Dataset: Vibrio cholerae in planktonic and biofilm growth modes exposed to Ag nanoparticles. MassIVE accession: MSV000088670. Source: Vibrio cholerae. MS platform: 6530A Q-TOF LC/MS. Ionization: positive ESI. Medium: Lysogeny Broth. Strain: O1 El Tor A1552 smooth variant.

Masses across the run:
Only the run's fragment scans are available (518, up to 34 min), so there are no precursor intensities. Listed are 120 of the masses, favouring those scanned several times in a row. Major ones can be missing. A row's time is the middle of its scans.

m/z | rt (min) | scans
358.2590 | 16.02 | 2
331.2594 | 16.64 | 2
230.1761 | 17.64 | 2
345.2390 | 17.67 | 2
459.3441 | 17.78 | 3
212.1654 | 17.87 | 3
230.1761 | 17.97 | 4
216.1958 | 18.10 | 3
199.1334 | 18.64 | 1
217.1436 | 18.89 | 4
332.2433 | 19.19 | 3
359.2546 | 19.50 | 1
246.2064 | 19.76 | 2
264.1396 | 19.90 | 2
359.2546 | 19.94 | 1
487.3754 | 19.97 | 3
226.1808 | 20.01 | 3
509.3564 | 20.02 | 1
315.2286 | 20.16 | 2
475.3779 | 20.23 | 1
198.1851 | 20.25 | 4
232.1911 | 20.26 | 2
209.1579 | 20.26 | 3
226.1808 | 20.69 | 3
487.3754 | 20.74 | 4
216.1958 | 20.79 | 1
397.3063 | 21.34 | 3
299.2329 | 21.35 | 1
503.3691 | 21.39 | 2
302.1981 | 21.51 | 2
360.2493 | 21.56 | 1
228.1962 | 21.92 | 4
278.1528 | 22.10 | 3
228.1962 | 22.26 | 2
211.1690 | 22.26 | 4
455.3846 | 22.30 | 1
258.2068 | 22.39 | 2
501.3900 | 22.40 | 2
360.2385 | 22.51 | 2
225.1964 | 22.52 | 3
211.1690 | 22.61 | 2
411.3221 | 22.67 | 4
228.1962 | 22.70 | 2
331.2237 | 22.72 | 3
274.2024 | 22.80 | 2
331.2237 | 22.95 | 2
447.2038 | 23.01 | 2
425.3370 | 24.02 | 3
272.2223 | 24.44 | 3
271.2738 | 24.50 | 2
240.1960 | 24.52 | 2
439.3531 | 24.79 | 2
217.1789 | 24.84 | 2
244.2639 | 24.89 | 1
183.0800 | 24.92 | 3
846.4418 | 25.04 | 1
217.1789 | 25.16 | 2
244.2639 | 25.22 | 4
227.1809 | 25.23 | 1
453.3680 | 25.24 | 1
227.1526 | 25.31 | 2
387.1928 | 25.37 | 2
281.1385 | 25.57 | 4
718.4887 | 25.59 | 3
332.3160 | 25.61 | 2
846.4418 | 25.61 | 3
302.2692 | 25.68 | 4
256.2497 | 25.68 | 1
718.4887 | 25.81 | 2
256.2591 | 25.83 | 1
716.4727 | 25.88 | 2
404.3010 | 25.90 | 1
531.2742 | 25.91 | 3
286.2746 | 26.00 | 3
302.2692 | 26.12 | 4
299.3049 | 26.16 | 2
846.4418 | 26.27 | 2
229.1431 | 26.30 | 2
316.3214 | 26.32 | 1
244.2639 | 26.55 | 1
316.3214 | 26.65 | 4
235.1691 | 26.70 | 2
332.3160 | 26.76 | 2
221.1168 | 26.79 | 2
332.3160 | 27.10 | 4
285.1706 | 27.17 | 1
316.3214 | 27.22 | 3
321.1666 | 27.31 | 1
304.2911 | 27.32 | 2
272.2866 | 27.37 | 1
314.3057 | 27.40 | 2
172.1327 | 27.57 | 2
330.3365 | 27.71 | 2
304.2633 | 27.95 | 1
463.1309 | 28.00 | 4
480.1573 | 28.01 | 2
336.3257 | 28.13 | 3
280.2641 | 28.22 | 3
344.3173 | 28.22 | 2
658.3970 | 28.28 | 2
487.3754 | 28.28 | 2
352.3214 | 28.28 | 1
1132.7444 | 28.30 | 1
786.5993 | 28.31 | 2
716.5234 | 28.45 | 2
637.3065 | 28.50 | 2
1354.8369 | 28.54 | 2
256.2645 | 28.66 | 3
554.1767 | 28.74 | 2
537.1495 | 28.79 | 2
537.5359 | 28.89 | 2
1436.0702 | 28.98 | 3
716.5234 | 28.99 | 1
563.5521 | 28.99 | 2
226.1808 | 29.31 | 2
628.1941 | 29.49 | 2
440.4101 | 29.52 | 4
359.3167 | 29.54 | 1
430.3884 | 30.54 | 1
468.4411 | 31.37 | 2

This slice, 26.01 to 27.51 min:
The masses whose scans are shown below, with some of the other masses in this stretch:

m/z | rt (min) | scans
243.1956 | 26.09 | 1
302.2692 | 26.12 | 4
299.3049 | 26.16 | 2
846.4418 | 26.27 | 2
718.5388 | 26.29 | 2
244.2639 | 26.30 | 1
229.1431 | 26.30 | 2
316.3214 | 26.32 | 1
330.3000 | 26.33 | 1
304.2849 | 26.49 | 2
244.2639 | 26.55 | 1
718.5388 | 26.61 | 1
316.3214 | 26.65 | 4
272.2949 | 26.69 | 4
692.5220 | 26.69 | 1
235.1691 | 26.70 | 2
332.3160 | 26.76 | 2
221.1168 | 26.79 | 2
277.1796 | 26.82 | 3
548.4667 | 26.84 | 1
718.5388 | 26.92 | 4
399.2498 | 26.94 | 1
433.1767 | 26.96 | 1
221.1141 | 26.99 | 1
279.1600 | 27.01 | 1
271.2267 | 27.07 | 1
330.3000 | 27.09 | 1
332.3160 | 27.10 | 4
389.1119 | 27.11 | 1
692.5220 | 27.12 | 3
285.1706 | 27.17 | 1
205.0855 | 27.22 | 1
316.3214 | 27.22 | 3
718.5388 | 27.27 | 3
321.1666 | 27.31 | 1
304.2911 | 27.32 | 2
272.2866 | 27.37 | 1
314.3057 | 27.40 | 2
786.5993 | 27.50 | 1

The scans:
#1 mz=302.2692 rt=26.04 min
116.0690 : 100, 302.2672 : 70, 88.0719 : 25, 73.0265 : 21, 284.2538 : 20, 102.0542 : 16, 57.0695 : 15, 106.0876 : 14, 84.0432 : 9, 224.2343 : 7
Tentative composition C17H36NO3+. A better scan would help confirm this. Much of the strong signal is not assigned to this ion.

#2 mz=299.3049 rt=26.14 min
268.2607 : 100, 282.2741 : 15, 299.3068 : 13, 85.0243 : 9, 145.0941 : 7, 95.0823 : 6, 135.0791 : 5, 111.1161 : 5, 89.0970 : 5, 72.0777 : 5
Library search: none. No confident formula. Neutral losses: CH5N to 268.2607. Low-mass fragments fit 111.1161 C8H15+.

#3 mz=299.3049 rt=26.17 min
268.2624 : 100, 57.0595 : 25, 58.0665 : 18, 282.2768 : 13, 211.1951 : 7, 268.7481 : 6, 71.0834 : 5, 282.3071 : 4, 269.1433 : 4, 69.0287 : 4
Tentatively N-[3-(methylamino)propyl]tetradecanamide, CCCCCCCCCCCCCC(=O)NCCCNC or a related isomer (C18H38N2O, [M+H]+). A better scan would help confirm this.
Peaks: 268.2624: C17H34NO+ (loss of CH5N); 282.2768: C18H36NO+ (loss of NH3)

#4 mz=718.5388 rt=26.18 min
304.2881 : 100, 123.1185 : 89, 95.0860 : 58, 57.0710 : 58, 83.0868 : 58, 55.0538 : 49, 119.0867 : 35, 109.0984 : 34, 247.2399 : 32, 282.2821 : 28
Ion C39H77NO8P+, likely [M+NH4]+ of C39H73O8P; structure open.

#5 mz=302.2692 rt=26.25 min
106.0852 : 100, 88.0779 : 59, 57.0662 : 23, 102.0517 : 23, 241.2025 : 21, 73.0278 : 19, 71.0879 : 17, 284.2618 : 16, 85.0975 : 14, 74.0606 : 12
Ion C17H36NO3+, likely [M+H]+ of C17H35NO3; structure open. A better scan would help confirm this.
Chance of each structure for C17H35NO3 [M+H]+: CCCCCCCCCCCCCNC(C(=O)O)C(C)O 0.13; N,N-bis(2-hydroxyethyl)tridecanamide, CCCCCCCCCCCCC(=O)N(CCO)CCO 0.05; something else 0.82
Peaks: 73.0278: C3H5O2+; 74.0606: C3H8NO+; 106.0852: C4H12NO2+

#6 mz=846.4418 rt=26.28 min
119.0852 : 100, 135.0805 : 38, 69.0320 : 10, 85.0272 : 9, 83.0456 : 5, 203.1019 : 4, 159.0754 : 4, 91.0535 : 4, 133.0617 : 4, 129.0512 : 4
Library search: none. No confident formula. Low-mass fragments fit 135.0805 C9H11O+, 119.0852 C9H11+.

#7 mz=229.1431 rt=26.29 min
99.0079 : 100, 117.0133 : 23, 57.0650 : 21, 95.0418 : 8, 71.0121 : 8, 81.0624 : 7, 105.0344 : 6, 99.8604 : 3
Ion C12H21O4+, likely [M+H]+ of C12H20O4; structure open. A better scan would help confirm this.
Chance of each structure for C12H20O4 [M+H]+: Dibutyl maleate, CCCCOC(=O)C=CC(=O)OCCCC 0.28; something else 0.72
Peaks: 71.0121: C3H3O2+; 99.0079: C4H3O3+

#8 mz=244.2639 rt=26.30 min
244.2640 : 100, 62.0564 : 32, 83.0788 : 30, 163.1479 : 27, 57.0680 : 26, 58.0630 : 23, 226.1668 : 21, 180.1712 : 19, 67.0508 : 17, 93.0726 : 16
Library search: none. No confident formula.

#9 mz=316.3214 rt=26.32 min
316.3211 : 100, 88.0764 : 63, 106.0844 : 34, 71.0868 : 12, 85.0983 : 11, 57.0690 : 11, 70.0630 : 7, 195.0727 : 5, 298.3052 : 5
Tentative composition C19H42NO2+. A better scan would help confirm this.

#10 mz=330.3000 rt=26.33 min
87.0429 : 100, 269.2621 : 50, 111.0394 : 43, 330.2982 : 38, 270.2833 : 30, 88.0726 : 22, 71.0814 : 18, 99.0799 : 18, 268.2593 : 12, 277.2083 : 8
Tentative composition C19H40NO3+. The call may need more than this one scan. Much of the strong signal is not assigned to this ion.

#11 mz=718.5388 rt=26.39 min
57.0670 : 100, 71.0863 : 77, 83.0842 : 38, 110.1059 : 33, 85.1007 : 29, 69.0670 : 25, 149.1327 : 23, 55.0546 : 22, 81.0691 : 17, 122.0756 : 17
Composition C39H77NO8P+; not identified further. Much of the strong signal is not assigned to this ion.

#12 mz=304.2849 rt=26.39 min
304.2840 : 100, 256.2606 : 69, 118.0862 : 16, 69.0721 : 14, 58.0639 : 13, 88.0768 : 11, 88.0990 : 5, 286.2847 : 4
Composition C17H38NO3+; not identified further. A better scan would help confirm this.

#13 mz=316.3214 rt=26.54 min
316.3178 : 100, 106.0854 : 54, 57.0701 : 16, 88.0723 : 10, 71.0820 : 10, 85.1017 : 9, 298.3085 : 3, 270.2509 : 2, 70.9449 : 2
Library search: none. Candidate ion formulas, none certain: C19H42NO2+ 0.79. Top candidate: [M+H]+ of C19H41NO2. Assuming C19H42NO2+: assigned ions: 298.3085 C19H40NO+, 106.0854 C4H12NO2+, 85.1017 C6H13+, 57.0701 C4H9+.

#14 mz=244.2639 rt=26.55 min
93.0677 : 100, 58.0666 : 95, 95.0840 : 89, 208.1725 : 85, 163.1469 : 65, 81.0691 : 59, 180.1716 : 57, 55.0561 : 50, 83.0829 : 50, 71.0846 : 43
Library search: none. No confident formula. Low-mass fragments fit 71.0846 C5H11+.

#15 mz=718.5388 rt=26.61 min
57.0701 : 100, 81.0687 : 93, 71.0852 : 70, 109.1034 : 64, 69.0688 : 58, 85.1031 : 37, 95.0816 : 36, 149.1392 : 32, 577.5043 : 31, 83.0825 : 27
Tentative composition C39H77NO8P+. The call may need more than this one scan.
Peaks: 57.0701: C4H9+; 69.0688: C5H9+; 71.0852: C5H11+; 81.0687: C6H9+; 577.5043: C36H67NO4+•

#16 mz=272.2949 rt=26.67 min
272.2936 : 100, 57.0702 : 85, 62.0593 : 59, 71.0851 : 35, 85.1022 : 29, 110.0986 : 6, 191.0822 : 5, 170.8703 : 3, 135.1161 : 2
Ion C17H38NO+, likely [M+H]+ of C17H37NO; structure open.
Chance of each structure for C17H37NO [M+H]+: CCCCCCCCCCCCCC(C)NCCO (in silico) 0.12; 2-pentadecoxyethanamine, CCCCCCCCCCCCCCCOCCN 0.10; something else 0.78
Peaks: 57.0702: C4H9+; 62.0593: C2H8NO+; 71.0851: C5H11+; 272.2936: precursor

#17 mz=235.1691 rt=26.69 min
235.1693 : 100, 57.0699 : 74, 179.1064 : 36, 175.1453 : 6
[M+H]+ of C15H22O2, probably 3,5-Ditert-butyl-4-hydroxybenzaldehyde, CC(C)(C)c1cc(C=O)cc(C(C)(C)C)c1O.
Chance of each structure for C15H22O2 [M+H]+: 3,5-Ditert-butyl-4-hydroxybenzaldehyde, CC(C)(C)c1cc(C=O)cc(C(C)(C)C)c1O 0.88; 3,5-Di-tert-butylsalicylaldehyde, CC(C)(C)c1cc(C=O)c(O)c(C(C)(C)C)c1 0.06; something else 0.06
Peaks: 57.0699: C4H9+ (*C(C)(C)C); 179.1064: C11H15O2+ (*c1cc(C=O)cc(C(C)(C)C)c1O); 235.1693: precursor

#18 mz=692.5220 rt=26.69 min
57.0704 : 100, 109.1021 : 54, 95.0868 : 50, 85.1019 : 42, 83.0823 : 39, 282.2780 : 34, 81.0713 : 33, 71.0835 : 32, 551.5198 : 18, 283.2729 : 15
Tentative composition C37H75NO8P+. The call may need more than this one scan.

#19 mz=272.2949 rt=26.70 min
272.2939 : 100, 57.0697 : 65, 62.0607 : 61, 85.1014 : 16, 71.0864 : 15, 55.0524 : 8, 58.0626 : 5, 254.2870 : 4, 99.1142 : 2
Ion C17H38NO+, likely [M+H]+ of C17H37NO; structure open. A better scan would help confirm this.
Peaks: 57.0697: C4H9+; 62.0607: C2H8NO+; 85.1014: C6H13+; 272.2939: precursor

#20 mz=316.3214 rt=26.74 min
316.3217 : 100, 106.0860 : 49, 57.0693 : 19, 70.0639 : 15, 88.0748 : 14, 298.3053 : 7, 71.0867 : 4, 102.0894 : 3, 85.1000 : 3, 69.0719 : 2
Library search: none. No confident formula. Low-mass fragments fit 106.0860 C4H12NO2+, 88.0748 C4H10NO+, 57.0693 C4H9+.

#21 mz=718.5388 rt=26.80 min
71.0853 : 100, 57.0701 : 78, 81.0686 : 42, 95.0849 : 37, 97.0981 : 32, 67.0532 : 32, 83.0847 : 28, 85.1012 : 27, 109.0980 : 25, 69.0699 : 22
Composition C39H77NO8P+; not identified further. Likely class: Glycerophospholipids.
Peaks: 57.0701: C4H9+; 67.0532: C5H7+; 69.0699: C5H9+; 71.0853: C5H11+; 81.0686: C6H9+; 83.0847: C6H11+; 85.1012: C6H13+; 95.0849: C7H11+

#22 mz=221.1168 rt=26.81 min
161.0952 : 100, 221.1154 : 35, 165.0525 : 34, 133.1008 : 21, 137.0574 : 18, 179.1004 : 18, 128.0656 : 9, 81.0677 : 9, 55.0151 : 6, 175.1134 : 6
Ion C13H17O3+, likely [M+H]+ of C13H16O3; structure open. A better scan would help confirm this.
Peaks: 133.1008: C10H13+ (loss of C3H4O3); 161.0952: C11H13O+ (loss of C2H4O2); 221.1154: precursor

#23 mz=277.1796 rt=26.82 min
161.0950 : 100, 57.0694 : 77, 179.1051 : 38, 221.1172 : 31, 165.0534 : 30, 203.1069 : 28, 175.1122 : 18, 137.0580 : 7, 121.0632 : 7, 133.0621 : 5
Composition C17H25O3+; not identified further.
Chance of each structure for C17H24O3 [M+H]+: CC(C)(C)C1=CC(=CC(=O)CO)C=C(C(C)(C)C)C1=O 0.10; something else 0.90
Peaks: 57.0694: C4H9+; 161.0950: C11H13O+; 165.0534: C9H9O3+; 179.1051: C11H15O2+ (loss of C6H10O); 221.1172: C13H17O3+ (loss of C4H8)

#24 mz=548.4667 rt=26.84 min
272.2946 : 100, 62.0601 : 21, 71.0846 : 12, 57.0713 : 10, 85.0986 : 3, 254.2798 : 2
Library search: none. Candidate ion formulas, none certain: C34H62NO4+ 0.74. Assuming C34H62NO4+: peaks explained: 272.2946 C17H38NO+, 71.0846 C5H11+, 62.0601 C2H8NO+.

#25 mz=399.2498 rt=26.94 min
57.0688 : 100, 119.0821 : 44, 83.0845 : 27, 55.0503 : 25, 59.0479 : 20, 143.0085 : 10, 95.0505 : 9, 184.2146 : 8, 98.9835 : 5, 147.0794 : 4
Tentatively Tri(butoxyethyl)phosphate, CCCCOCCOP(=O)(OCCOCCCC)OCCOCCCC (C18H39O7P, [M+H]+). A better scan would help confirm this.
Chance of each structure for C18H39O7P [M+H]+: Tri(butoxyethyl)phosphate, CCCCOCCOP(=O)(OCCOCCCC)OCCOCCCC 0.63; tris[2-(2-methylpropoxy)ethyl] phosphate, CC(C)COCCOP(=O)(OCCOCC(C)C)OCCOCC(C)C 0.06; something else 0.31
Peaks: 57.0688: C4H9+; 59.0479: C3H7O+; 83.0845: C6H11+; 98.9835: H4O4P+

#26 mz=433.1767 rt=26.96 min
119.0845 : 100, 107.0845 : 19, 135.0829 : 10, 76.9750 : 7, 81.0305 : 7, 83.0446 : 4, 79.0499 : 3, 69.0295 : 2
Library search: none. No confident formula. Low-mass fragments fit 119.0845 C9H11+, 107.0845 C8H11+.

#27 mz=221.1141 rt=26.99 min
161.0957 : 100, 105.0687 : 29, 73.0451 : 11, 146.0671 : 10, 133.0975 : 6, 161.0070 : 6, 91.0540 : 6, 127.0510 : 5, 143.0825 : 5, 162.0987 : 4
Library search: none. No confident formula.

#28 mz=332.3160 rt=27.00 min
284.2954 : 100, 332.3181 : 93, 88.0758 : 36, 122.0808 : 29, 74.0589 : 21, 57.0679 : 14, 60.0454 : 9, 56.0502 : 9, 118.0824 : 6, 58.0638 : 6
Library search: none. No confident formula. Low-mass fragments fit 122.0808 C4H12NO3+, 88.0758 C4H10NO+.

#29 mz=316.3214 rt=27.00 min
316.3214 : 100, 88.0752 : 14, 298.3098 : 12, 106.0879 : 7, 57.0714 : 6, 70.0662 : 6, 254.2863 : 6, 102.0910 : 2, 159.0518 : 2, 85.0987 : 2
Tentative composition C19H42NO2+. A better scan would help confirm this.

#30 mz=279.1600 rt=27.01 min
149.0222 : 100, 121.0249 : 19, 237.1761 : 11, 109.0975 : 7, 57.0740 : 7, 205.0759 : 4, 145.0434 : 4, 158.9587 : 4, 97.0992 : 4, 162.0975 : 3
Ion C16H23O4+, likely [M+H]+ of C16H22O4; structure open. Likely class: Benzene and substituted derivatives.
Peaks: 149.0222: C8H5O3+

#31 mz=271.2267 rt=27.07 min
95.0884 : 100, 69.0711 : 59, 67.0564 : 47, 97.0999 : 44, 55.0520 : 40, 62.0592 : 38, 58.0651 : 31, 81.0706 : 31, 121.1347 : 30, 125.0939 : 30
Tentative composition C16H31O3+. Much of the strong signal is not assigned to this ion.

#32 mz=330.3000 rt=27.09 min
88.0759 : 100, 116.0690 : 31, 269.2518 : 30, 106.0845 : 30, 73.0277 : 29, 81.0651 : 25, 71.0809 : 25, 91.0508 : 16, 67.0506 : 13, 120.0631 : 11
Composition C19H40NO3+; not identified further. Much of the strong signal is not assigned to this ion.

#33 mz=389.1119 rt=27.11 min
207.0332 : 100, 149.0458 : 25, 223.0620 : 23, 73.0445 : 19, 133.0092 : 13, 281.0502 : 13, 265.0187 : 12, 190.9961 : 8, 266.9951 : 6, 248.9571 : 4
Likely siloxane background ion.

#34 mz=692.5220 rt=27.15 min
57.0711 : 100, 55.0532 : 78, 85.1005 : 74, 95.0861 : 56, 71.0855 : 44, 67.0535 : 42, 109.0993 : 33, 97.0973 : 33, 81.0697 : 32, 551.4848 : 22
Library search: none. No confident formula. Low-mass fragments fit 85.1005 C6H13+, 81.0697 C6H9+, 71.0855 C5H11+, 67.0535 C5H7+.

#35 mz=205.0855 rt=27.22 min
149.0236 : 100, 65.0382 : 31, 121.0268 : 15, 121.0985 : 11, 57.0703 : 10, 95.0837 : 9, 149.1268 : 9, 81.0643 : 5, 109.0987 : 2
Tentatively Monobutyl phthalate, CCCCOC(=O)c1ccccc1C(=O)O or a related isomer (C12H14O4, [M+H-H2O]+). A better scan would help confirm this.
Chance of each structure for C12H14O4 [M+H-H2O]+: Monobutyl phthalate, CCCCOC(=O)c1ccccc1C(=O)O 0.40; something else 0.60
Peaks: 57.0703: C4H9+; 65.0382: C5H5+; 149.0236: C8H5O3+ (loss of C4H8)

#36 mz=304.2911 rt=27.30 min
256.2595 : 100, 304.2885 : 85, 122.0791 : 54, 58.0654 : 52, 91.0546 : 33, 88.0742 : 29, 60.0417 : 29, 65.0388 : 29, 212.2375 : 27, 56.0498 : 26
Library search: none. No confident formula. Low-mass fragments fit 91.0546 C7H7+, 65.0388 C5H5+, 58.0654 C3H8N+, 56.0498 C3H6N+. Possible markers: 91.0546 (benzyl or tropylium).

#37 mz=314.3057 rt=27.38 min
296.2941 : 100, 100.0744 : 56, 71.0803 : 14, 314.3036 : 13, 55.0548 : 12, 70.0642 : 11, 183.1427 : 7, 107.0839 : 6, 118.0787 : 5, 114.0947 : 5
Ion C19H40NO2+, likely [M+H]+ of C19H39NO2; structure open.
Peaks: 55.0548: C4H7+; 70.0642: C4H8N+; 100.0744: C5H10NO+; 296.2941: C19H38NO+ (loss of H2O); 314.3036: precursor

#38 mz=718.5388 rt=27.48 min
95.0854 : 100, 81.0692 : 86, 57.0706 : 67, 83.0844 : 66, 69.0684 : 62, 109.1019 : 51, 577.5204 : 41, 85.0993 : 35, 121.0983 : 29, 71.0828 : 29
[M+H]+ of PE 34:1, C39H76NO8P (rule-based lipid annotation). Sum composition; the individual chains are not resolved.
Peaks: 57.0706: C4H9+; 81.0692: C6H9+; 83.0844: C6H11+; 95.0854: C7H11+

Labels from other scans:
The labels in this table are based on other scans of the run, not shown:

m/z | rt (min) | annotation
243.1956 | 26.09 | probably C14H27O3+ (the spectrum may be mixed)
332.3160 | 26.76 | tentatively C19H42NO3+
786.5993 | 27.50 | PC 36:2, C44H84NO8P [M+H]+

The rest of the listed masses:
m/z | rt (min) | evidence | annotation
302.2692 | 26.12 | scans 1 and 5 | probably C17H35NO3 [M+H]+
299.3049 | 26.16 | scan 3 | tentatively N-[3-(methylamino)propyl]tetradecanamide or an isomer, C18H38N2O [M+H]+, usually a lab contaminant
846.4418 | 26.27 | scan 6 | not assigned
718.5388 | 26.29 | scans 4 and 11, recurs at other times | probably C39H73O8P [M+NH4]+ (perhaps background, or a peak's tail)
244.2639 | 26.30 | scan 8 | not assigned
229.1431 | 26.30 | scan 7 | probably C12H20O4 [M+H]+
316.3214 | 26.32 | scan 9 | tentatively C19H42NO2+
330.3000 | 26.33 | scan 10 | tentatively C19H40NO3+ (the spectrum may be mixed)
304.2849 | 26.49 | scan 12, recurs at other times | probably C17H38NO3+ (perhaps background, or a peak's tail)
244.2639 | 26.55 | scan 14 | not assigned
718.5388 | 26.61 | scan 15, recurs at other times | tentatively C39H77NO8P+ (perhaps background, or a peak's tail)
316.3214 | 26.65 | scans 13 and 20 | not assigned
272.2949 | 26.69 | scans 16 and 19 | probably C17H37NO [M+H]+
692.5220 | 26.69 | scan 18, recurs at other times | tentatively C37H75NO8P+ (perhaps background, or a peak's tail)
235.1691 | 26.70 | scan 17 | likely 3,5-Ditert-butyl-4-hydroxybenzaldehyde, C15H22O2 [M+H]+, usually a lab contaminant
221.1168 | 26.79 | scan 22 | probably C13H16O3 [M+H]+
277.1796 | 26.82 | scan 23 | C17H25O3+
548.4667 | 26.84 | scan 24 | not assigned
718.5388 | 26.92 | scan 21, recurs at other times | C39H77NO8P+ (perhaps background, or a peak's tail)
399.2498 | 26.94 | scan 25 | tentatively Tri(butoxyethyl)phosphate, C18H39O7P [M+H]+, usually a lab contaminant
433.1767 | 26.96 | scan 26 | not assigned
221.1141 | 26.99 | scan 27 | not assigned
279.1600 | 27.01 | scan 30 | probably C16H22O4 [M+H]+
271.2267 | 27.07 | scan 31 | tentatively C16H31O3+ (the spectrum may be mixed)
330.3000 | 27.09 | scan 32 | probably C19H40NO3+ (the spectrum may be mixed)
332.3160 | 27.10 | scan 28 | not assigned
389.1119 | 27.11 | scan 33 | probably a siloxane background ion
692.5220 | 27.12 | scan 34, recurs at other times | not assigned (perhaps background, or a peak's tail)
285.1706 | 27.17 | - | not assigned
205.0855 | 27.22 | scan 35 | tentatively Monobutyl phthalate or an isomer, C12H14O4 [M+H-H2O]+, usually a lab contaminant
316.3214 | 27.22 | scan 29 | tentatively C19H42NO2+
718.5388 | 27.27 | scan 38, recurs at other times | PE 34:1, C39H76NO8P [M+H]+ (perhaps background, or a peak's tail)
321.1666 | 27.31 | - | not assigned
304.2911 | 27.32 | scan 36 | not assigned
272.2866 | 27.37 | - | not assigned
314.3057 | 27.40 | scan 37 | probably C19H39NO2 [M+H]+